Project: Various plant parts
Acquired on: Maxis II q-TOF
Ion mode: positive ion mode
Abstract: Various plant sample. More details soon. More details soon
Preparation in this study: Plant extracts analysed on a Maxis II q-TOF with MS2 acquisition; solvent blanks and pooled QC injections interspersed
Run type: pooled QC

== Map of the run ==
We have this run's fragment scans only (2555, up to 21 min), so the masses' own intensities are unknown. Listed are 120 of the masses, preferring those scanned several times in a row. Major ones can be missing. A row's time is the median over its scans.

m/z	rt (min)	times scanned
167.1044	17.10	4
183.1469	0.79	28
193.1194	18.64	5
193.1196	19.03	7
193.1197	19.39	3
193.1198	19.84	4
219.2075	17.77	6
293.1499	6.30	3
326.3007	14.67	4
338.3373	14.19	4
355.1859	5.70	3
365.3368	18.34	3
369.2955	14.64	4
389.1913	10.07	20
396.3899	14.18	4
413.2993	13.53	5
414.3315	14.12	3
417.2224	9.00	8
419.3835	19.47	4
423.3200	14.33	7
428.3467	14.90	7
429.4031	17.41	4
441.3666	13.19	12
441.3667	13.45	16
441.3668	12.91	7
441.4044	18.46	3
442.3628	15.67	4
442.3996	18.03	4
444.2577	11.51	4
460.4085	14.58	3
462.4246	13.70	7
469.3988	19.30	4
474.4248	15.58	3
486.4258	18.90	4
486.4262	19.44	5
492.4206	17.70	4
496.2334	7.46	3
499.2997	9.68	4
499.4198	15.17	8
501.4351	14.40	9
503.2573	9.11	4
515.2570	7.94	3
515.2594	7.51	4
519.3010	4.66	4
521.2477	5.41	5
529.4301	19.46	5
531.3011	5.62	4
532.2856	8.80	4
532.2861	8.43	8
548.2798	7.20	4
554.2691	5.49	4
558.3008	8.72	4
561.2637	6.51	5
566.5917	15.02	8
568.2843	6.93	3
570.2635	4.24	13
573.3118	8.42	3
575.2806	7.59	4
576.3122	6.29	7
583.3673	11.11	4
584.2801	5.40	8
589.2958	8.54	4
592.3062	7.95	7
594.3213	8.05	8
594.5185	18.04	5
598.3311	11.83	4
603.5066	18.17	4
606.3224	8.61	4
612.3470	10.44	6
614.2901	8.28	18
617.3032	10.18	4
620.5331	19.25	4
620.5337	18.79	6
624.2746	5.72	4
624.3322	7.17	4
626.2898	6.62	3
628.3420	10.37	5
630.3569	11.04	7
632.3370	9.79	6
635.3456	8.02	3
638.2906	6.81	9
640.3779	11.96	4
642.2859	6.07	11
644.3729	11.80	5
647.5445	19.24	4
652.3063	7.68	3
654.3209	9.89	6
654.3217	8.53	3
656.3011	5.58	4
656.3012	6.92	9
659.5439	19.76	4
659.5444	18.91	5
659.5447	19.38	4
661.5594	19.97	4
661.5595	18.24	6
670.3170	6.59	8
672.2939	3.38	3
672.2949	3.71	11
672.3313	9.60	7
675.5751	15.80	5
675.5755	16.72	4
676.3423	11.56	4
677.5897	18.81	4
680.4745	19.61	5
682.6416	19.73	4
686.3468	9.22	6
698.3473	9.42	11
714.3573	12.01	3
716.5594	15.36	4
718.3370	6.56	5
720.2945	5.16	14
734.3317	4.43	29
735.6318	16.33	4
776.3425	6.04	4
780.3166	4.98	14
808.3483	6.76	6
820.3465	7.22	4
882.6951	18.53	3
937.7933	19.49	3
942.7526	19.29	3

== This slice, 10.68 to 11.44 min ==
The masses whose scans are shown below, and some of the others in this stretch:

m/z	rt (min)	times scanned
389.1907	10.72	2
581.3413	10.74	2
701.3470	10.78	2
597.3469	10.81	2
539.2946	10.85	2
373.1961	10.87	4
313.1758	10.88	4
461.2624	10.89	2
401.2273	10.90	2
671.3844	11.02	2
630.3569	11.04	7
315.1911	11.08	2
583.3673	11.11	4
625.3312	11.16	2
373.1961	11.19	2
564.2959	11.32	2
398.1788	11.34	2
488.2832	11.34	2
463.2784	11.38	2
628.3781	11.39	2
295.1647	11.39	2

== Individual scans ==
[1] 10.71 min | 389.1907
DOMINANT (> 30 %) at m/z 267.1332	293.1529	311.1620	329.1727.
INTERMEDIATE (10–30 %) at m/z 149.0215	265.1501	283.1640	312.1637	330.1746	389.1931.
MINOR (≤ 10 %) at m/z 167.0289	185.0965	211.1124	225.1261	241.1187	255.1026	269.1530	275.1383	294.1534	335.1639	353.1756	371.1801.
C22H29O6+; most likely C22H28O6 as [M+H]+. No structure assigned.
Peaks:
389.1931 precursor
371.1801 C22H27O5+ (H2O lost)
353.1756 C22H25O4+ (2 H2O lost)
335.1639 C22H23O3+ (3 H2O lost)
329.1727 C20H25O4+ (C2H4O2 lost)
311.1620 C20H23O3+ (C2H6O3 lost)
293.1529 C20H21O2+
269.1530 C18H21O2+
255.1026 C16H15O3+
225.1261 C16H17O+
211.1124 C15H15O+
185.0965 C13H13O+
149.0215 C8H5O3+

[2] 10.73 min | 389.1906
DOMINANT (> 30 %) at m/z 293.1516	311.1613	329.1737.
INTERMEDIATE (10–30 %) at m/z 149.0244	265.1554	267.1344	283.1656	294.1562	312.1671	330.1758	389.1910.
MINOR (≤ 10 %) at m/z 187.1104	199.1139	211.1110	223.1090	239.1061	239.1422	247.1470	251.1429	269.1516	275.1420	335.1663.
C22H29O6+; most likely C22H28O6 as [M+H]+. No structure assigned.
Peaks:
389.1910 precursor
335.1663 C22H23O3+ (3 H2O lost)
329.1737 C20H25O4+ (C2H4O2 lost)
311.1613 C20H23O3+ (C2H6O3 lost)
293.1516 C20H21O2+
283.1656 C19H23O2+
275.1420 C20H19O+
269.1516 C18H21O2+
267.1344 C18H19O2+
265.1554 C19H21O+
251.1429 C18H19O+
247.1470 C19H19+
239.1422 C17H19O+
239.1061 C16H15O2+
223.1090 C16H15O+
211.1110 C15H15O+
187.1104 C13H15O+
149.0244 C8H5O3+

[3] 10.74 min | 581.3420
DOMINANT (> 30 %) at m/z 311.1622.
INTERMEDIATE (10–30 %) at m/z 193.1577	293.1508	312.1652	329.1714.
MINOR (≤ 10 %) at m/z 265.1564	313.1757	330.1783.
Composition C35H49O7+; not identified further.
Peaks:
329.1714 C20H25O4+
313.1757 C20H25O3+
311.1622 C20H23O3+
293.1508 C20H21O2+
265.1564 C19H21O+
193.1577 C13H21O+

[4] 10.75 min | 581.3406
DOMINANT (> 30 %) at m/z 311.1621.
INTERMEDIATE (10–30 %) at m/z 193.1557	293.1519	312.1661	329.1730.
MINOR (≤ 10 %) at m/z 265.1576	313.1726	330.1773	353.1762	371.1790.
Composition C35H49O7+; not identified further.
Peaks:
353.1762 C22H25O4+
329.1730 C20H25O4+
311.1621 C20H23O3+
293.1519 C20H21O2+
265.1576 C19H21O+

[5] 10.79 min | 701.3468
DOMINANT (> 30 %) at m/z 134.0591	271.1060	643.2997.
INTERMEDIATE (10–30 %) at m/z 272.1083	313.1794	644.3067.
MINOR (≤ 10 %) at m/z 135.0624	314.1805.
No annotation.

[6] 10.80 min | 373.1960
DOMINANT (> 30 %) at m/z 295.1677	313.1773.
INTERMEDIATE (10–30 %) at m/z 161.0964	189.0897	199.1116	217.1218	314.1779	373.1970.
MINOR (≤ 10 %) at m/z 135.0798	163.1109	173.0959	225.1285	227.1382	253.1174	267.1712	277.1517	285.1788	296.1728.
Composition C22H29O5+; not identified further.
Peaks:
373.1970 precursor
313.1773 C20H25O3+ (C2H4O2 lost)
295.1677 C20H23O2+ (C2H6O3 lost)
267.1712 C19H23O+
225.1285 C16H17O+
217.1218 C14H17O2+
199.1116 C14H15O+
189.0897 C12H13O2+
173.0959 C12H13O+
163.1109 C11H15O+
161.0964 C11H13O+
135.0798 C9H11O+

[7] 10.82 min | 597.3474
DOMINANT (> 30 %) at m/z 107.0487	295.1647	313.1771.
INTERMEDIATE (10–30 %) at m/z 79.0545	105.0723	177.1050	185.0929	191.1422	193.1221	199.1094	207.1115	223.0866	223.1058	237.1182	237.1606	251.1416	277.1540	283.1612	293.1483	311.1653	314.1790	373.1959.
Not annotated.

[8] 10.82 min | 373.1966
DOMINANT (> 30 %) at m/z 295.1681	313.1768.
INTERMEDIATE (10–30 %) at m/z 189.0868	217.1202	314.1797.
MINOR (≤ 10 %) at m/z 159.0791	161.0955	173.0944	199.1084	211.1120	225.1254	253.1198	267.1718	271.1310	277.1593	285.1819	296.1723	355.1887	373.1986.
Composition C22H29O5+; not identified further.
Peaks:
373.1986 precursor
355.1887 C22H27O4+ (H2O lost)
313.1768 C20H25O3+ (C2H4O2 lost)
295.1681 C20H23O2+ (C2H6O3 lost)
285.1819 C19H25O2+ (C3H4O3 lost)
277.1593 C20H21O+
271.1310 C17H19O3+
267.1718 C19H23O+
253.1198 C17H17O2+
225.1254 C16H17O+
217.1202 C14H17O2+
211.1120 C15H15O+
173.0944 C12H13O+
161.0955 C11H13O+
159.0791 C11H11O+

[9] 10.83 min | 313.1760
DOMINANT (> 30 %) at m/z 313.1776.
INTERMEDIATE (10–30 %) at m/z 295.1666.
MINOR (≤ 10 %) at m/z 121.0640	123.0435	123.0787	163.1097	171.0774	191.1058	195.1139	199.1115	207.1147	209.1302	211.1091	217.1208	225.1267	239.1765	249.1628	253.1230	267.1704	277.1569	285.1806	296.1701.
Best ion formula, uncertain: C20H25O3+. This scan alone may not settle the call.
Peaks:
313.1776 precursor
295.1666 C20H23O2+ (H2O lost)
277.1569 C20H21O+ (2 H2O lost)
253.1230 C17H17O2+ (C3H8O lost)
249.1628 C19H21+ (CH2O2 + H2O lost)
239.1765 C18H23+ (C2H2O3 lost)
225.1267 C16H17O+ (C4H8O2 lost)
217.1208 C14H17O2+ (C6H8O lost)
211.1091 C15H15O+
209.1302 C16H17+
207.1147 C16H15+
199.1115 C14H15O+
191.1058 C12H15O2+
163.1097 C11H15O+
123.0787 C8H11O+
123.0435 C7H7O2+
121.0640 C8H9O+

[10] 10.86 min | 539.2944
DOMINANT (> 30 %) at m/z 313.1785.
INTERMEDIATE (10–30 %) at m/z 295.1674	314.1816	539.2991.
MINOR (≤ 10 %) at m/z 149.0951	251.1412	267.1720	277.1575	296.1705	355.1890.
Formula candidates: C25H48O10P+ 0.09.

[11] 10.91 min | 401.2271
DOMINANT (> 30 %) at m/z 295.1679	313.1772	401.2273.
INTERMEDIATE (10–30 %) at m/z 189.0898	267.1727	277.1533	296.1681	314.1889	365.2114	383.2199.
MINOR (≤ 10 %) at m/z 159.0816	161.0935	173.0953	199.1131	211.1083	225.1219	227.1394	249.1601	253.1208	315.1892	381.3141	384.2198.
Formula candidates: C19H33N2O7+ 0.73. If right, neutral C19H32N2O7, [M+H]+. Under C19H33N2O7+: assigned ions: 383.2199 C19H31N2O6+, 313.1772 C15H25N2O5+, 296.1681 C12H26NO7+, 295.1679 C15H23N2O4+, 267.1727 C14H23N2O3+, 249.1601 C14H21N2O2+, 227.1394 C11H19N2O3+, 225.1219 C11H17N2O3+, 211.1083 C10H15N2O3+, 199.1131 C14H15O+, 189.0898 C12H13O2+, 173.0953 C12H13O+, 161.0935 C6H13N2O3+, 159.0816 C11H11O+.

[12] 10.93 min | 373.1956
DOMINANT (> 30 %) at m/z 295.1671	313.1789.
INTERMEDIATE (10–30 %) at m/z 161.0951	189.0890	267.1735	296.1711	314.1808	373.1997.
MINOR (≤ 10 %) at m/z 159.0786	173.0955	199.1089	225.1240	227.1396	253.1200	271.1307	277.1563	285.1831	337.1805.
C22H29O5+; most likely C22H28O5 as [M+H]+. No structure assigned.
Peaks:
373.1997 precursor
337.1805 C22H25O3+ (2 H2O lost)
313.1789 C20H25O3+ (C2H4O2 lost)
295.1671 C20H23O2+ (C2H6O3 lost)
285.1831 C19H25O2+ (C3H4O3 lost)
277.1563 C20H21O+
271.1307 C17H19O3+
267.1735 C19H23O+
253.1200 C17H17O2+
189.0890 C12H13O2+
173.0955 C12H13O+
161.0951 C11H13O+
159.0786 C11H11O+

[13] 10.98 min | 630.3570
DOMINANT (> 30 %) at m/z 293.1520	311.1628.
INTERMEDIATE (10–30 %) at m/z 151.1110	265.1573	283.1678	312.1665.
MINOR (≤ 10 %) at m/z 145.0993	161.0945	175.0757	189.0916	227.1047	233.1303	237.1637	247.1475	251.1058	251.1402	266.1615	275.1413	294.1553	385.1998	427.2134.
C35H52NO9+; most likely C35H48O9 as [M+NH4]+. No structure assigned. Likely class: Prenol lipids.
Peaks:
427.2134 C25H31O6+
385.1998 C23H29O5+
311.1628 C20H23O3+
293.1520 C20H21O2+
283.1678 C19H23O2+
275.1413 C20H19O+
265.1573 C19H21O+
251.1402 C18H19O+
251.1058 C17H15O2+
247.1475 C19H19+
237.1637 C18H21+
233.1303 C18H17+
227.1047 C15H15O2+
189.0916 C12H13O2+
175.0757 C11H11O2+
161.0945 C11H13O+
151.1110 C10H15O+
145.0993 C11H13+

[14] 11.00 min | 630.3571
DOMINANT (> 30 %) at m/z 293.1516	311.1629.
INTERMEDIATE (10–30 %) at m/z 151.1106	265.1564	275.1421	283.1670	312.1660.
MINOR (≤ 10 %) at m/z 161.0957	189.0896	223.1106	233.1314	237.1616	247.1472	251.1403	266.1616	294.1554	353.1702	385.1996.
C35H52NO9+; most likely C35H48O9 as [M+NH4]+. No structure assigned. Likely class: Prenol lipids.
Peaks:
385.1996 C23H29O5+
353.1702 C22H25O4+
311.1629 C20H23O3+
293.1516 C20H21O2+
283.1670 C19H23O2+
275.1421 C20H19O+
265.1564 C19H21O+
251.1403 C18H19O+
247.1472 C19H19+
237.1616 C18H21+
233.1314 C18H17+
223.1106 C16H15O+
189.0896 C12H13O2+
161.0957 C11H13O+
151.1106 C10H15O+

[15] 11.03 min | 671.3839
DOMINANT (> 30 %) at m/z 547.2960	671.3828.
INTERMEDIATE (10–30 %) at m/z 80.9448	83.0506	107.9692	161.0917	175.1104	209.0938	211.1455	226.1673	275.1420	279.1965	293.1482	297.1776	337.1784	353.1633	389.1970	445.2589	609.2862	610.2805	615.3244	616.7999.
Mass differences fit C4H8 to 615.3244. Low-mass fragments fit 83.0506 C5H7O+.

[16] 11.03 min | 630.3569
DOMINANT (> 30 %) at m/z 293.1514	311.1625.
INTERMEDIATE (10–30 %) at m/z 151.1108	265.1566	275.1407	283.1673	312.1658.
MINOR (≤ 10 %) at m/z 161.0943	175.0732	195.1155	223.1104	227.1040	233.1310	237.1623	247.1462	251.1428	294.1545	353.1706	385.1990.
C35H52NO9+; most likely C35H48O9 as [M+NH4]+. No structure assigned. Likely class: Prenol lipids.
Peaks:
385.1990 C23H29O5+
353.1706 C22H25O4+
311.1625 C20H23O3+
293.1514 C20H21O2+
283.1673 C19H23O2+
275.1407 C20H19O+
265.1566 C19H21O+
251.1428 C18H19O+
247.1462 C19H19+
237.1623 C18H21+
233.1310 C18H17+
227.1040 C15H15O2+
223.1104 C16H15O+
195.1155 C15H15+
175.0732 C11H11O2+
161.0943 C11H13O+
151.1108 C10H15O+

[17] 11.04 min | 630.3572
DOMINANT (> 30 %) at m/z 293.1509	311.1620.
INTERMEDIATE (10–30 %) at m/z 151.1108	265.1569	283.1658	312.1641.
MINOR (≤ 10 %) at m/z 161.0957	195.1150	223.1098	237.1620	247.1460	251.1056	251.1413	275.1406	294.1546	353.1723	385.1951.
C35H52NO9+; most likely C35H48O9 as [M+NH4]+. No structure assigned. Likely class: Prenol lipids.
Peaks:
353.1723 C22H25O4+
311.1620 C20H23O3+
293.1509 C20H21O2+
283.1658 C19H23O2+
275.1406 C20H19O+
265.1569 C19H21O+
251.1413 C18H19O+
251.1056 C17H15O2+
247.1460 C19H19+
237.1620 C18H21+
223.1098 C16H15O+
195.1150 C15H15+
161.0957 C11H13O+
151.1108 C10H15O+

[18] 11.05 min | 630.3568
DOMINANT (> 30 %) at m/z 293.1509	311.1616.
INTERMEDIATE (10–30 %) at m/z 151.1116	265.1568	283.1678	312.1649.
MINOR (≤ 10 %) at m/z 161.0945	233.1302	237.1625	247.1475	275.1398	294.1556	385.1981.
C35H52NO9+; most likely C35H48O9 as [M+NH4]+. No structure assigned. Likely class: Prenol lipids.
Peaks:
385.1981 C23H29O5+
311.1616 C20H23O3+
293.1509 C20H21O2+
283.1678 C19H23O2+
275.1398 C20H19O+
265.1568 C19H21O+
247.1475 C19H19+
237.1625 C18H21+
233.1302 C18H17+
161.0945 C11H13O+
151.1116 C10H15O+

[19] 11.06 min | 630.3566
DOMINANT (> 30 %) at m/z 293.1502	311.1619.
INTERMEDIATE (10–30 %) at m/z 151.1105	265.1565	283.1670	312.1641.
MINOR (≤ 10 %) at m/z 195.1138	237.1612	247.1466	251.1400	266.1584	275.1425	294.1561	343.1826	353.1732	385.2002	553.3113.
C35H52NO9+; most likely C35H48O9 as [M+NH4]+. No structure assigned. Likely class: Prenol lipids.
Peaks:
553.3113 C33H45O7+ (C2H7NO2 lost)
385.2002 C23H29O5+
353.1732 C22H25O4+
311.1619 C20H23O3+
293.1502 C20H21O2+
283.1670 C19H23O2+
275.1425 C20H19O+
265.1565 C19H21O+
251.1400 C18H19O+
247.1466 C19H19+
237.1612 C18H21+
151.1105 C10H15O+

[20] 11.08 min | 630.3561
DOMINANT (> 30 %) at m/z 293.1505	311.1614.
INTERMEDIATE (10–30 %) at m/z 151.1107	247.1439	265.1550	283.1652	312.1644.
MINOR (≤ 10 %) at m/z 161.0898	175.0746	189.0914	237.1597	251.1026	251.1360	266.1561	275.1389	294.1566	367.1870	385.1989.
C35H52NO9+; most likely C35H48O9 as [M+NH4]+. No structure assigned. Likely class: Prenol lipids.
Peaks:
385.1989 C23H29O5+
367.1870 C23H27O4+
311.1614 C20H23O3+
293.1505 C20H21O2+
265.1550 C19H21O+
189.0914 C12H13O2+
175.0746 C11H11O2+
151.1107 C10H15O+

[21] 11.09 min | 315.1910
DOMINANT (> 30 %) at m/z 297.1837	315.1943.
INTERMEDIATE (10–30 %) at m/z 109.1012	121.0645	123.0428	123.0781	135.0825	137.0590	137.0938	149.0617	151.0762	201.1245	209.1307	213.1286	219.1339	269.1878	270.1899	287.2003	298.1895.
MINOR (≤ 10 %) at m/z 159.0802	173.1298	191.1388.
Formula candidates: C18H28NaO3+ 0.10.

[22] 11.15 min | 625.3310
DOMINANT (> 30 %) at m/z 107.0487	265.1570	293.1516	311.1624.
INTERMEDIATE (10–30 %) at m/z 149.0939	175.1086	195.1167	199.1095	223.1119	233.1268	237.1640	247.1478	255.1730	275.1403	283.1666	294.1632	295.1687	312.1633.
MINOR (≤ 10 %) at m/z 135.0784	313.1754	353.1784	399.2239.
C36H49O9+; most likely C36H48O9 as [M+H]+. No structure assigned. This scan alone may not settle the call.
Peaks:
353.1784 C15H29O9+
311.1624 C20H23O3+
295.1687 C20H23O2+
293.1516 C20H21O2+
283.1666 C19H23O2+
275.1403 C20H19O+
265.1570 C19H21O+
255.1730 C18H23O+
247.1478 C19H19+
237.1640 C18H21+
223.1119 C16H15O+
199.1095 C14H15O+
195.1167 C15H15+
135.0784 C9H11O+
107.0487 C7H7O+

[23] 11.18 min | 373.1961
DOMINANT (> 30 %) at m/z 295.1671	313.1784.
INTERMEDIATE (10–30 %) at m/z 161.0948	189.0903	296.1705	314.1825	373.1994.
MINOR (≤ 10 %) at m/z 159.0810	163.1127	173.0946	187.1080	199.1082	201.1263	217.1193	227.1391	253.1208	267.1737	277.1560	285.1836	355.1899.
Composition C22H29O5+; not identified further.
Peaks:
373.1994 precursor
355.1899 C22H27O4+ (H2O lost)
313.1784 C20H25O3+ (C2H4O2 lost)
295.1671 C20H23O2+ (C2H6O3 lost)
285.1836 C19H25O2+ (C3H4O3 lost)
277.1560 C20H21O+
267.1737 C19H23O+
253.1208 C17H17O2+
217.1193 C14H17O2+
201.1263 C14H17O+
189.0903 C12H13O2+
173.0946 C12H13O+
163.1127 C11H15O+
161.0948 C11H13O+
159.0810 C11H11O+

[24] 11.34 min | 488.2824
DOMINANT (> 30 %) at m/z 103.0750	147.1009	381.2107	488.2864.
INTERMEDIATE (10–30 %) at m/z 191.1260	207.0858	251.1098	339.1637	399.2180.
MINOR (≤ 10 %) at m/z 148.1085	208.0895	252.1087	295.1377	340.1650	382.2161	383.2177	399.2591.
Formula candidates: C24H42NO9+ 0.14.

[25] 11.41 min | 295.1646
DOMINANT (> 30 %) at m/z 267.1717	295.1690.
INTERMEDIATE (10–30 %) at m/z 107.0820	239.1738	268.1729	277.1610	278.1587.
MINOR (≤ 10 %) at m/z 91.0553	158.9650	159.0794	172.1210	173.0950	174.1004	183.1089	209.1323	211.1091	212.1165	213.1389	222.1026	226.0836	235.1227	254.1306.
Mass differences fit CO to 267.1717.

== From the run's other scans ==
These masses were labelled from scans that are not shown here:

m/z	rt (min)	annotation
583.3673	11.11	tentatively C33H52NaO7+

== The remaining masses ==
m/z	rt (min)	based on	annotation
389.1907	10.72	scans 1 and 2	probably C22H28O6 [M+H]+
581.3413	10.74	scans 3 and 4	C35H49O7+
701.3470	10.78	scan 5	unassigned
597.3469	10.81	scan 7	unassigned
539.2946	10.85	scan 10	unassigned
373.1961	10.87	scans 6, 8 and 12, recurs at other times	probably C22H28O5 [M+H]+ (perhaps background, or a peak's tail)
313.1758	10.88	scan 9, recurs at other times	tentatively C20H25O3+ (perhaps background, or a peak's tail)
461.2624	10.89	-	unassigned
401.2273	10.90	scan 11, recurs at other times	unassigned (perhaps background, or a peak's tail)
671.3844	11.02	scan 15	unassigned
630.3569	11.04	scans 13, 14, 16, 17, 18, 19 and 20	probably C35H48O9 [M+NH4]+
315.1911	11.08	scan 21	unassigned
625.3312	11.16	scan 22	probably C36H48O9 [M+H]+
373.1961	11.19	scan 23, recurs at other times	C22H29O5+ (perhaps background, or a peak's tail)
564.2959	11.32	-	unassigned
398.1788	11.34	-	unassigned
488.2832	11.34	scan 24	unassigned
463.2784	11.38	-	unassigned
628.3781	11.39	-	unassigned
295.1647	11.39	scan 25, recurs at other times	unassigned (perhaps background, or a peak's tail)